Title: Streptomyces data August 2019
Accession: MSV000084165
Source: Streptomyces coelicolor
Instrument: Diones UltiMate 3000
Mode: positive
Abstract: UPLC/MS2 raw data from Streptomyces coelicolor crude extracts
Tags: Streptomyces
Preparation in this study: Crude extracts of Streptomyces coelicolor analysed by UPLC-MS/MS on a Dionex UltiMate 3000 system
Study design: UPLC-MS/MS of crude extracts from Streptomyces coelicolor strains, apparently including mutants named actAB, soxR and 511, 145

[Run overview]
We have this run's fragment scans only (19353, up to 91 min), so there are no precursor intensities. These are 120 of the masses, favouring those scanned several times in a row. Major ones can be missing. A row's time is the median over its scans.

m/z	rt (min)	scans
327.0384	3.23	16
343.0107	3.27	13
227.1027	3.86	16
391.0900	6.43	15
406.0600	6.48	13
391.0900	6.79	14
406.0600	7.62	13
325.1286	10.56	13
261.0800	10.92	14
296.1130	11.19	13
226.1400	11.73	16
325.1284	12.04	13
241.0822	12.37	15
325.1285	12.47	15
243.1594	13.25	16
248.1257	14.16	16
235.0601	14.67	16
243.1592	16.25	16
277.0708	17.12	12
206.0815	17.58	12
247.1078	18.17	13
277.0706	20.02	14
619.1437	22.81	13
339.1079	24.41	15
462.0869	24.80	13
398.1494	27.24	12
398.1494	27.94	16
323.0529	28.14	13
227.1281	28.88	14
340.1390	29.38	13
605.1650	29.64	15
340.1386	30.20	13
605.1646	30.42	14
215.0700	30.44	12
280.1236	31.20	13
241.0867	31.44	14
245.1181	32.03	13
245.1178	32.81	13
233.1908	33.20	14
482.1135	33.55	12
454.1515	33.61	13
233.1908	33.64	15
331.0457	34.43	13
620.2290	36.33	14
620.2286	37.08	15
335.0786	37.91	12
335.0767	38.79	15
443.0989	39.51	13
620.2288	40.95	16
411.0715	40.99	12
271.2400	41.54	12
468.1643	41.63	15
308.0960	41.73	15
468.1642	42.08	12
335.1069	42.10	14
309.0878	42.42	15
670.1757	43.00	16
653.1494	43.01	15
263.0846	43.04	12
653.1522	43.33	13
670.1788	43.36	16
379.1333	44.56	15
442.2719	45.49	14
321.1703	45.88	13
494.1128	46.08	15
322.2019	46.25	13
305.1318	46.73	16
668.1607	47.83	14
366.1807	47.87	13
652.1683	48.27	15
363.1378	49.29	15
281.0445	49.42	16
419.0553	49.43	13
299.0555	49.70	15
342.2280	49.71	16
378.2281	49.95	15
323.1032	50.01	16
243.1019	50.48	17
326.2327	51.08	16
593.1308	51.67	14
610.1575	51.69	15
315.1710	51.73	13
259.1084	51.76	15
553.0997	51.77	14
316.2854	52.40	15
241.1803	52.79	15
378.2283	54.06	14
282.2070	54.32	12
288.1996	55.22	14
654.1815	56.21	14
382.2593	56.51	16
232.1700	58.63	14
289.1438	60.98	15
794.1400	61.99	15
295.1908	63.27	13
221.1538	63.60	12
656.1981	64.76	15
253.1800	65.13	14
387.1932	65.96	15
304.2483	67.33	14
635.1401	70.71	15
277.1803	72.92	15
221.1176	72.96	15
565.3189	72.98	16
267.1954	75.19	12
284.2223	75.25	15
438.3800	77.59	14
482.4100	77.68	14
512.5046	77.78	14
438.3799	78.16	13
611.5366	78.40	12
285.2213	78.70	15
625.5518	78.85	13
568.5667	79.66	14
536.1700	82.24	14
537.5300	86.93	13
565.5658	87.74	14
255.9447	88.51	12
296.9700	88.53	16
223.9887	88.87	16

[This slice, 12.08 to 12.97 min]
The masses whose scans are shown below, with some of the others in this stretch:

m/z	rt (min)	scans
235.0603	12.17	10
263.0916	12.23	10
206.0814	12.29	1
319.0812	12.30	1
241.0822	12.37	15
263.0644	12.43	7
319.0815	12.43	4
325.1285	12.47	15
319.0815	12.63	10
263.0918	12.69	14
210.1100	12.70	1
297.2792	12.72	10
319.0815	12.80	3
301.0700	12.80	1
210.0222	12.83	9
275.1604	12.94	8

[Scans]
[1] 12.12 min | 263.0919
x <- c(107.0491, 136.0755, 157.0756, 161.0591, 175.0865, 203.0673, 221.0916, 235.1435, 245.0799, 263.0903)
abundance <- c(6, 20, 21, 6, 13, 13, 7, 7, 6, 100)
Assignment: Ion formula probably C14H15O5+.

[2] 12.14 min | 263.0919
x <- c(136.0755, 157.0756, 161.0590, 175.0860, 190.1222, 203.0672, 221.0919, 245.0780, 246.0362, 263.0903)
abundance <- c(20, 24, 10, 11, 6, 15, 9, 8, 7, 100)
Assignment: Ion formula probably C14H15O5+.

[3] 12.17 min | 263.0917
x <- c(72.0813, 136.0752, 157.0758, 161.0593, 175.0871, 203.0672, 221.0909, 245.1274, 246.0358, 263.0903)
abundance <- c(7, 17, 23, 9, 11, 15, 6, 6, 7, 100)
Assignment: Ion formula probably C14H15O5+.

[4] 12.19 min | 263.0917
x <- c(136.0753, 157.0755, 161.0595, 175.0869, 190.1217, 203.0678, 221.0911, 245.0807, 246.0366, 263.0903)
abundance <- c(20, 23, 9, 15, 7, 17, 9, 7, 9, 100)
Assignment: Ion formula probably C14H15O5+.

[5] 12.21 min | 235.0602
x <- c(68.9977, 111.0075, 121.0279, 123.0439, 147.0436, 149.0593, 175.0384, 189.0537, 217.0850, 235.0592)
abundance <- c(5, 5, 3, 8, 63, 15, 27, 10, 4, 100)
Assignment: Ion C12H11O5+, likely [M+H]+ of C12H10O5; structure open. Estimated probability 0.87.
Peaks: 235.0592 = C12H11O5+ precursor | 189.0537 = C11H9O3+ (loss of CH2O2) | 175.0384 = C10H7O3+ (loss of C2H4O2) | 149.0593 = C9H9O2+ (loss of C3H2O3) | 147.0436 = C9H7O2+ (loss of C3H4O3) | 123.0439 = C7H7O2+ (loss of C5H4O3) | 111.0075 = C5H3O3+ (loss of C7H8O2) | 68.9977 = C3HO2+ (loss of C9H10O3)
Ranked candidates for C12H10O5 [M+H]+: 10% Phloroglucide, Oc1cc(O)cc(-c2c(O)cc(O)cc2O)c1 | 6% O=c1cc(O)cc(C(O)c2cccc(O)c2)o1 (in silico) | 84% not listed

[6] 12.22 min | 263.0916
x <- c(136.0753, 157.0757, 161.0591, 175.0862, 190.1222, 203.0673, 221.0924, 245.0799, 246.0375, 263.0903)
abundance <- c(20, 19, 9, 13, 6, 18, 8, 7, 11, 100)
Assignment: Ion formula probably C14H15O5+.

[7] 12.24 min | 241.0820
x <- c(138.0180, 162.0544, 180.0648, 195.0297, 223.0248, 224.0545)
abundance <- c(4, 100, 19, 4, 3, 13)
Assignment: The ion is C10H13N2O5+. Estimated probability 1.00.
Peaks: 224.0545 = C10H10NO5+ (loss of NH3) | 180.0648 = C9H10NO3+ (loss of CH3NO2) | 162.0544 = C9H8NO2+ (loss of CH5NO3)

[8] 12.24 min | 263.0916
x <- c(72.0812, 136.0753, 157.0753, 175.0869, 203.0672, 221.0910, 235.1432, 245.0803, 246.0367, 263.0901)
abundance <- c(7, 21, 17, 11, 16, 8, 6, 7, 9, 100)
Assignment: Ion formula probably C14H15O5+.

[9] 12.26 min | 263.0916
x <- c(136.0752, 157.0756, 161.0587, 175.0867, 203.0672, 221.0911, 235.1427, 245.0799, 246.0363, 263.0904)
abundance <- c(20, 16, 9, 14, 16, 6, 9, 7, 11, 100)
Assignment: Ion formula probably C14H15O5+.

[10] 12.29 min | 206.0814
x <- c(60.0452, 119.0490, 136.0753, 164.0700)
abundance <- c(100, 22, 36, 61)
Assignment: The ion is C11H12NO3+. Estimated probability 1.00.
Peaks: 164.0700 = C9H10NO2+ (loss of C2H2O) | 136.0753 = C8H10NO+ (loss of C3H2O2) | 119.0490 = C8H7O+ (loss of C3H5NO2) | 60.0452 = C2H6NO+ (loss of C9H6O2)

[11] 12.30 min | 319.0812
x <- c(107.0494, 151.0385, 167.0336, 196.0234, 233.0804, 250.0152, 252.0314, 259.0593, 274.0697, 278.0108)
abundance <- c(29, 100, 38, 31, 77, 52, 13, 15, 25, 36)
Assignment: [M+H]+ of C16H14O7, probably Octoketide 4b, Cc1cc(O)cc2c1C(=O)CC(O)(Cc1cc(=O)cc(O)o1)O2. Estimated probability 0.74.
Peaks: 259.0593 = C14H11O5+ (loss of C2H4O2) | 233.0804 = C13H13O4+ (loss of C3H2O3) | 167.0336 = C8H7O4+ (loss of C8H8O3) | 151.0385 = C8H7O3+ (loss of C8H8O4) | 107.0494 = C7H7O+
Ranked candidates for C16H14O7 [M+H]+: 74% Octoketide 4b, Cc1cc(O)cc2c1C(=O)CC(O)(Cc1cc(=O)cc(O)o1)O2 | 5% Lecanoric Acid, Cc1cc(OC(=O)c2c(C)cc(O)cc2O)cc(O)c1C(=O)O | 21% not listed

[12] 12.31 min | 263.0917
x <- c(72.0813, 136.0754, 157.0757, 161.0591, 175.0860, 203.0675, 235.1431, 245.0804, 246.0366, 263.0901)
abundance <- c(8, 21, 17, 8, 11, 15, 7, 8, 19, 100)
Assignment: Ion formula probably C14H15O5+.

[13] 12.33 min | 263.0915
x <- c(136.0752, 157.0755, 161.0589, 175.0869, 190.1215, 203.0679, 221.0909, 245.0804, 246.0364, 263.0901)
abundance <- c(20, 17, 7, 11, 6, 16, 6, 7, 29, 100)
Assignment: Ion formula probably C14H15O5+.

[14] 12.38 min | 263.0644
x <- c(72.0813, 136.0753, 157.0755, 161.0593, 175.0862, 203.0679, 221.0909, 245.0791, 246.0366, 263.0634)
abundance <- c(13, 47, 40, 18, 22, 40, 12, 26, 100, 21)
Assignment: The ion is C10H12N2NaO5+. This ion alone may not settle the call. Estimated probability 0.98.
Peaks: 263.0634 = C10H12N2NaO5+ precursor | 246.0366 = C10H9NNaO5+ (loss of NH3) | 136.0753 = C8H10NO+ (loss of C2H2NNaO4) | 72.0813 = C4H10N+ (loss of C6H2NNaO5)

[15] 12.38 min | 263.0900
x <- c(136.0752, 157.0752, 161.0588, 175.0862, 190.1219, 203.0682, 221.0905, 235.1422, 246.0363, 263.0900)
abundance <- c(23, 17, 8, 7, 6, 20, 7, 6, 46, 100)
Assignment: Ion formula probably C14H15O5+.

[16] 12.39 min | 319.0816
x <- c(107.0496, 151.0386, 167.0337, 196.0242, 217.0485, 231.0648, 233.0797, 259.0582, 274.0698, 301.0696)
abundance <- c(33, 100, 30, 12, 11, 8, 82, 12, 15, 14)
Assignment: [M+H]+ of C16H14O7, probably Octoketide 4b, Cc1cc(O)cc2c1C(=O)CC(O)(Cc1cc(=O)cc(O)o1)O2. Estimated probability 0.77.
Peaks: 301.0696 = C16H13O6+ (loss of H2O) | 259.0582 = C14H11O5+ (loss of C2H4O2) | 233.0797 = C13H13O4+ (loss of C3H2O3) | 231.0648 = C13H11O4+ (loss of C3H4O3) | 217.0485 = C12H9O4+ (loss of C4H6O3) | 167.0337 = C8H7O4+ (loss of C8H8O3) | 151.0386 = C8H7O3+ (loss of C8H8O4) | 107.0496 = C7H7O+
Ranked candidates for C16H14O7 [M+H]+: 77% Octoketide 4b, Cc1cc(O)cc2c1C(=O)CC(O)(Cc1cc(=O)cc(O)o1)O2 | 5% Lecanoric Acid, Cc1cc(OC(=O)c2c(C)cc(O)cc2O)cc(O)c1C(=O)O | 18% not listed

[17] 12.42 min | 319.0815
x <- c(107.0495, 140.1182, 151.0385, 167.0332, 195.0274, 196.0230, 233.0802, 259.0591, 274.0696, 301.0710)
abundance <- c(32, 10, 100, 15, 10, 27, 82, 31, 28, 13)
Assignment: [M+H]+ of C16H14O7, probably Octoketide 4b, Cc1cc(O)cc2c1C(=O)CC(O)(Cc1cc(=O)cc(O)o1)O2. Estimated probability 0.77.
Peaks: 301.0710 = C16H13O6+ (loss of H2O) | 259.0591 = C14H11O5+ (loss of C2H4O2) | 233.0802 = C13H13O4+ (loss of C3H2O3) | 195.0274 = C9H7O5+ (loss of C7H8O2) | 167.0332 = C8H7O4+ (loss of C8H8O3) | 151.0385 = C8H7O3+ (loss of C8H8O4) | 107.0495 = C7H7O+
Ranked candidates for C16H14O7 [M+H]+: 77% Octoketide 4b, Cc1cc(O)cc2c1C(=O)CC(O)(Cc1cc(=O)cc(O)o1)O2 | 5% Lecanoric Acid, Cc1cc(OC(=O)c2c(C)cc(O)cc2O)cc(O)c1C(=O)O | 18% not listed

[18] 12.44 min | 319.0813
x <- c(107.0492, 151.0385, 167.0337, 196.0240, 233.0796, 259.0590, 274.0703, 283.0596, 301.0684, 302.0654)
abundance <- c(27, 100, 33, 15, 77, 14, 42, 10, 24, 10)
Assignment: [M+H]+ of C16H14O7, probably Octoketide 4b, Cc1cc(O)cc2c1C(=O)CC(O)(Cc1cc(=O)cc(O)o1)O2. Estimated probability 0.78.
Peaks: 301.0684 = C16H13O6+ (loss of H2O) | 283.0596 = C16H11O5+ (loss of 2 H2O) | 259.0590 = C14H11O5+ (loss of C2H4O2) | 233.0796 = C13H13O4+ (loss of C3H2O3) | 167.0337 = C8H7O4+ (loss of C8H8O3) | 151.0385 = C8H7O3+ (loss of C8H8O4) | 107.0492 = C7H7O+
Ranked candidates for C16H14O7 [M+H]+: 78% Octoketide 4b, Cc1cc(O)cc2c1C(=O)CC(O)(Cc1cc(=O)cc(O)o1)O2 | 5% Lecanoric Acid, Cc1cc(OC(=O)c2c(C)cc(O)cc2O)cc(O)c1C(=O)O | 17% not listed

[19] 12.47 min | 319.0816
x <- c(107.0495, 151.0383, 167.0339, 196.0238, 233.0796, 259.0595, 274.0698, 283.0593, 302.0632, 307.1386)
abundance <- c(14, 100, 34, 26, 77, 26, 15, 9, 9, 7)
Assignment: [M+H]+ of C16H14O7, probably Octoketide 4b, Cc1cc(O)cc2c1C(=O)CC(O)(Cc1cc(=O)cc(O)o1)O2. Estimated probability 0.77.
Peaks: 283.0593 = C16H11O5+ (loss of 2 H2O) | 259.0595 = C14H11O5+ (loss of C2H4O2) | 233.0796 = C13H13O4+ (loss of C3H2O3) | 167.0339 = C8H7O4+ (loss of C8H8O3) | 151.0383 = C8H7O3+ (loss of C8H8O4) | 107.0495 = C7H7O+
Ranked candidates for C16H14O7 [M+H]+: 77% Octoketide 4b, Cc1cc(O)cc2c1C(=O)CC(O)(Cc1cc(=O)cc(O)o1)O2 | 5% Lecanoric Acid, Cc1cc(OC(=O)c2c(C)cc(O)cc2O)cc(O)c1C(=O)O | 18% not listed

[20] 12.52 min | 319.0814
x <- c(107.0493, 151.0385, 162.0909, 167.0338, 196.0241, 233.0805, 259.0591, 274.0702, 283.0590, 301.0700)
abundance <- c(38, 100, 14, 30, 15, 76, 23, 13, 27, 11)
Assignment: [M+H]+ of C16H14O7, probably Octoketide 4b, Cc1cc(O)cc2c1C(=O)CC(O)(Cc1cc(=O)cc(O)o1)O2. Estimated probability 0.77.
Peaks: 301.0700 = C16H13O6+ (loss of H2O) | 283.0590 = C16H11O5+ (loss of 2 H2O) | 259.0591 = C14H11O5+ (loss of C2H4O2) | 233.0805 = C13H13O4+ (loss of C3H2O3) | 167.0338 = C8H7O4+ (loss of C8H8O3) | 151.0385 = C8H7O3+ (loss of C8H8O4) | 107.0493 = C7H7O+
Ranked candidates for C16H14O7 [M+H]+: 77% Octoketide 4b, Cc1cc(O)cc2c1C(=O)CC(O)(Cc1cc(=O)cc(O)o1)O2 | 5% Lecanoric Acid, Cc1cc(OC(=O)c2c(C)cc(O)cc2O)cc(O)c1C(=O)O | 18% not listed

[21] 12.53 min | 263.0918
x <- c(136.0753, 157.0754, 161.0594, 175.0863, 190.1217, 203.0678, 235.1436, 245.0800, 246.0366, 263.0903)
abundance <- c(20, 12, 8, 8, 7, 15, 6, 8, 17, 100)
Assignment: Ion formula probably C14H15O5+.

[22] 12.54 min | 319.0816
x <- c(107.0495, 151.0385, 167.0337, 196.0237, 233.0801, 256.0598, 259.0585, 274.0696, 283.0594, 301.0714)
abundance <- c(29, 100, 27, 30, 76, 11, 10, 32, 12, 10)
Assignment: [M+H]+ of C16H14O7, probably Octoketide 4b, Cc1cc(O)cc2c1C(=O)CC(O)(Cc1cc(=O)cc(O)o1)O2. Estimated probability 0.77.
Peaks: 301.0714 = C16H13O6+ (loss of H2O) | 283.0594 = C16H11O5+ (loss of 2 H2O) | 259.0585 = C14H11O5+ (loss of C2H4O2) | 233.0801 = C13H13O4+ (loss of C3H2O3) | 167.0337 = C8H7O4+ (loss of C8H8O3) | 151.0385 = C8H7O3+ (loss of C8H8O4) | 107.0495 = C7H7O+
Ranked candidates for C16H14O7 [M+H]+: 77% Octoketide 4b, Cc1cc(O)cc2c1C(=O)CC(O)(Cc1cc(=O)cc(O)o1)O2 | 5% Lecanoric Acid, Cc1cc(OC(=O)c2c(C)cc(O)cc2O)cc(O)c1C(=O)O | 18% not listed

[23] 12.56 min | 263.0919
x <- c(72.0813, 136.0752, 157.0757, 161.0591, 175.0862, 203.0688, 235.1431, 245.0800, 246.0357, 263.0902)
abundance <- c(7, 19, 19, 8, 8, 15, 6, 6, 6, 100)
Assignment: Ion formula probably C14H15O5+.

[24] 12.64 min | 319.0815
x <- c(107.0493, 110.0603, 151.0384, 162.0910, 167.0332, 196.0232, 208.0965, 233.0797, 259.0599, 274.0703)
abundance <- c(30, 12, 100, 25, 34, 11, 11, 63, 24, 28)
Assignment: [M+H]+ of C16H14O7, probably Octoketide 4b, Cc1cc(O)cc2c1C(=O)CC(O)(Cc1cc(=O)cc(O)o1)O2. Estimated probability 0.76.
Peaks: 259.0599 = C14H11O5+ (loss of C2H4O2) | 233.0797 = C13H13O4+ (loss of C3H2O3) | 167.0332 = C8H7O4+ (loss of C8H8O3) | 151.0384 = C8H7O3+ (loss of C8H8O4) | 107.0493 = C7H7O+
Ranked candidates for C16H14O7 [M+H]+: 76% Octoketide 4b, Cc1cc(O)cc2c1C(=O)CC(O)(Cc1cc(=O)cc(O)o1)O2 | 5% Lecanoric Acid, Cc1cc(OC(=O)c2c(C)cc(O)cc2O)cc(O)c1C(=O)O | 19% not listed

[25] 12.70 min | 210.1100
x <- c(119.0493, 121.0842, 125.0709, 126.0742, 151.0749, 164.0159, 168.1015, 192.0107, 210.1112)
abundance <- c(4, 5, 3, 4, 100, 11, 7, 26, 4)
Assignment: The ion is C11H16NO3+. Estimated probability 0.92.
Peaks: 210.1112 = C11H16NO3+ precursor | 168.1015 = C9H14NO2+ (loss of C2H2O) | 151.0749 = C9H11O2+ (loss of C2H5NO)

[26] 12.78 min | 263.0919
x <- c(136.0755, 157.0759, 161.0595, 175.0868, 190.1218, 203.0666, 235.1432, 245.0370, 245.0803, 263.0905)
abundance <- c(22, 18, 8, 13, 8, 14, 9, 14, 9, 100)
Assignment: Ion formula probably C14H15O5+.

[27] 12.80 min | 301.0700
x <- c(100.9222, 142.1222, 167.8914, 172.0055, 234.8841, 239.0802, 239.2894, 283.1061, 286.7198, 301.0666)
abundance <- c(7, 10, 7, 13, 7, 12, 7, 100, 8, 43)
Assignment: Ion formula probably C16H13O6+. This scan alone may not settle the call. Much of the strong signal is not assigned to this ion.

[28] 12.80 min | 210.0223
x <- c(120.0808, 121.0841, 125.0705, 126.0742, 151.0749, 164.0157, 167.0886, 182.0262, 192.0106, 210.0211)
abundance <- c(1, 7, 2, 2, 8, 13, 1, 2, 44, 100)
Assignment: Ion C9H8NO3S+, likely [M+H]+ of C9H7NO3S; structure open. Estimated probability 0.77.
Peaks: 210.0211 = C9H8NO3S+ precursor | 192.0106 = C9H6NO2S+ (loss of H2O) | 182.0262 = C8H8NO2S+ (loss of CO) | 164.0157 = C8H6NOS+ (loss of CH2O2)

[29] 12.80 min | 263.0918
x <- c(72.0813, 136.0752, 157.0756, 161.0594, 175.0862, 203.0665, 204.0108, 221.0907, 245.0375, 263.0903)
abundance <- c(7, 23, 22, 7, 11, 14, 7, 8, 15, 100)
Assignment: Ion formula probably C14H15O5+.

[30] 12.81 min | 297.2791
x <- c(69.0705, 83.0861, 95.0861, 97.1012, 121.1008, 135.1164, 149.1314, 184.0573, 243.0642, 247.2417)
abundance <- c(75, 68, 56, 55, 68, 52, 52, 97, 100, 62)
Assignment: The ion is C19H37O2+. Estimated probability 1.00. Class: Fatty Acyls.
Peaks: 247.2417 = C18H31+ | 149.1314 = C11H17+ | 135.1164 = C10H15+ | 121.1008 = C9H13+ | 97.1012 = C7H13+ | 95.0861 = C7H11+ | 83.0861 = C6H11+ | 69.0705 = C5H9+

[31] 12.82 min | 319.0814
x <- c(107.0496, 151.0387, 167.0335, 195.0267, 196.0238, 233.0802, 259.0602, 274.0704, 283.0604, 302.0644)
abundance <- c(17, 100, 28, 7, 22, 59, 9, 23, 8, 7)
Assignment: [M+H]+ of C16H14O7, probably Octoketide 4b, Cc1cc(O)cc2c1C(=O)CC(O)(Cc1cc(=O)cc(O)o1)O2. Estimated probability 0.78.
Peaks: 283.0604 = C16H11O5+ (loss of 2 H2O) | 259.0602 = C14H11O5+ (loss of C2H4O2) | 233.0802 = C13H13O4+ (loss of C3H2O3) | 167.0335 = C8H7O4+ (loss of C8H8O3) | 151.0387 = C8H7O3+ (loss of C8H8O4) | 107.0496 = C7H7O+
Ranked candidates for C16H14O7 [M+H]+: 78% Octoketide 4b, Cc1cc(O)cc2c1C(=O)CC(O)(Cc1cc(=O)cc(O)o1)O2 | 5% Lecanoric Acid, Cc1cc(OC(=O)c2c(C)cc(O)cc2O)cc(O)c1C(=O)O | 17% not listed

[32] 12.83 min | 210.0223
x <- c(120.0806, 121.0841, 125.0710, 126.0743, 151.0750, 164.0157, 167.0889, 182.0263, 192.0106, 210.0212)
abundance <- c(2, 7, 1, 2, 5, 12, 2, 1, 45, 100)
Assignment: Ion C9H8NO3S+, likely [M+H]+ of C9H7NO3S; structure open. Estimated probability 0.77.
Peaks: 210.0212 = C9H8NO3S+ precursor | 192.0106 = C9H6NO2S+ (loss of H2O) | 164.0157 = C8H6NOS+ (loss of CH2O2)

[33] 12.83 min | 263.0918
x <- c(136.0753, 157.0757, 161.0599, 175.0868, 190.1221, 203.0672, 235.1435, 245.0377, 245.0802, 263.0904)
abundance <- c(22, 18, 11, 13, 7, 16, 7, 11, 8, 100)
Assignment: Ion formula probably C14H15O5+.

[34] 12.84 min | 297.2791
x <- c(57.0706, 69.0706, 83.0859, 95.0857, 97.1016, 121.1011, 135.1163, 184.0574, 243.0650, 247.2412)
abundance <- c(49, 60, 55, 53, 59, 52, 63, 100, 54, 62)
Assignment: The ion is C19H37O2+. Estimated probability 1.00. Class: Fatty Acyls.
Peaks: 247.2412 = C18H31+ | 135.1163 = C10H15+ | 121.1011 = C9H13+ | 97.1016 = C7H13+ | 95.0857 = C7H11+ | 83.0859 = C6H11+ | 69.0706 = C5H9+ | 57.0706 = C4H9+

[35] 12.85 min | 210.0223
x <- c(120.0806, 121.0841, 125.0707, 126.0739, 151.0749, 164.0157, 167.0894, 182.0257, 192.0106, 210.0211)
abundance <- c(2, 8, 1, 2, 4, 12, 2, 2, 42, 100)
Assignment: Ion C9H8NO3S+, likely [M+H]+ of C9H7NO3S; structure open. Estimated probability 0.77.
Peaks: 210.0211 = C9H8NO3S+ precursor | 192.0106 = C9H6NO2S+ (loss of H2O) | 182.0257 = C8H8NO2S+ (loss of CO) | 164.0157 = C8H6NOS+ (loss of CH2O2)

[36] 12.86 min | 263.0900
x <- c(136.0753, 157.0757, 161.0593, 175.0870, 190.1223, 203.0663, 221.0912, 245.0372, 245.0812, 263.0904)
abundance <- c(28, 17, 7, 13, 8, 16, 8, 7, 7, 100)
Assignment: Ion formula probably C14H15O5+. This spectrum alone may not be enough to confirm it.

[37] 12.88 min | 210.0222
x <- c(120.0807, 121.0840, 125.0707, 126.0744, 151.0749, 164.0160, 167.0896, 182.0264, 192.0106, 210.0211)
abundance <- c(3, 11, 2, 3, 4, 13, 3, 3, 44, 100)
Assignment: Ion C9H8NO3S+, likely [M+H]+ of C9H7NO3S; structure open. Estimated probability 0.77.
Peaks: 210.0211 = C9H8NO3S+ precursor | 192.0106 = C9H6NO2S+ (loss of H2O) | 182.0264 = C8H8NO2S+ (loss of CO) | 164.0160 = C8H6NOS+ (loss of CH2O2)

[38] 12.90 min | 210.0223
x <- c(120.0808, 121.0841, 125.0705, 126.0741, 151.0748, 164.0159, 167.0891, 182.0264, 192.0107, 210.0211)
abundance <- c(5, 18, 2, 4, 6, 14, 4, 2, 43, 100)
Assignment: Ion C9H8NO3S+, likely [M+H]+ of C9H7NO3S; structure open. Estimated probability 0.77.
Peaks: 210.0211 = C9H8NO3S+ precursor | 192.0107 = C9H6NO2S+ (loss of H2O) | 182.0264 = C8H8NO2S+ (loss of CO) | 164.0159 = C8H6NOS+ (loss of CH2O2)

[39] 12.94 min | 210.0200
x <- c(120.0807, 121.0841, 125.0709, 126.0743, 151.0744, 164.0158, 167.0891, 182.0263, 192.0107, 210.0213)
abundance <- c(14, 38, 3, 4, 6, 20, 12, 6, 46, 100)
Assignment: Ion C9H8NO3S+, likely [M+H]+ of C9H7NO3S; structure open. Estimated probability 0.86.
Peaks: 210.0213 = C9H8NO3S+ precursor | 192.0107 = C9H6NO2S+ (loss of H2O) | 182.0263 = C8H8NO2S+ (loss of CO) | 164.0158 = C8H6NOS+ (loss of CH2O2)

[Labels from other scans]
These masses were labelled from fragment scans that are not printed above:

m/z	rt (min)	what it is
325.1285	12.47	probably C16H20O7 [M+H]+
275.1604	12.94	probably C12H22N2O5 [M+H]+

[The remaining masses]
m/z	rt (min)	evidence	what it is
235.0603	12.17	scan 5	probably C12H10O5 [M+H]+
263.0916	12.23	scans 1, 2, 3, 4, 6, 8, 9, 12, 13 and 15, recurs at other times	tentatively C14H15O5+ (perhaps background, or a peak's tail)
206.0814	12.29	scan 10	C11H12NO3+
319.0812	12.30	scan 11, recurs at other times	likely Octoketide 4b, C16H14O7 [M+H]+ (perhaps background, or a peak's tail)
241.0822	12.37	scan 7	C10H13N2O5+
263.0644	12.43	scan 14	probably C10H12N2NaO5+
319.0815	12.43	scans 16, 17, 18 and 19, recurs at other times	likely Octoketide 4b, C16H14O7 [M+H]+ (perhaps background, or a peak's tail)
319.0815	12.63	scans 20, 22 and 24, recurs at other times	likely Octoketide 4b, C16H14O7 [M+H]+ (perhaps background, or a peak's tail)
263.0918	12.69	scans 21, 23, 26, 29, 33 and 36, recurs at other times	tentatively C14H15O5+ (perhaps background, or a peak's tail)
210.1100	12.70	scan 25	C11H16NO3+
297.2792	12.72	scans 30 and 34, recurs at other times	C19H37O2+ (perhaps background, or a peak's tail)
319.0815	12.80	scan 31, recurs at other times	likely Octoketide 4b, C16H14O7 [M+H]+ (perhaps background, or a peak's tail)
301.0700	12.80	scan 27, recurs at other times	tentatively C16H13O6+ (the spectrum may be mixed) (perhaps background, or a peak's tail)
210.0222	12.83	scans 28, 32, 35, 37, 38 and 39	probably C9H7NO3S [M+H]+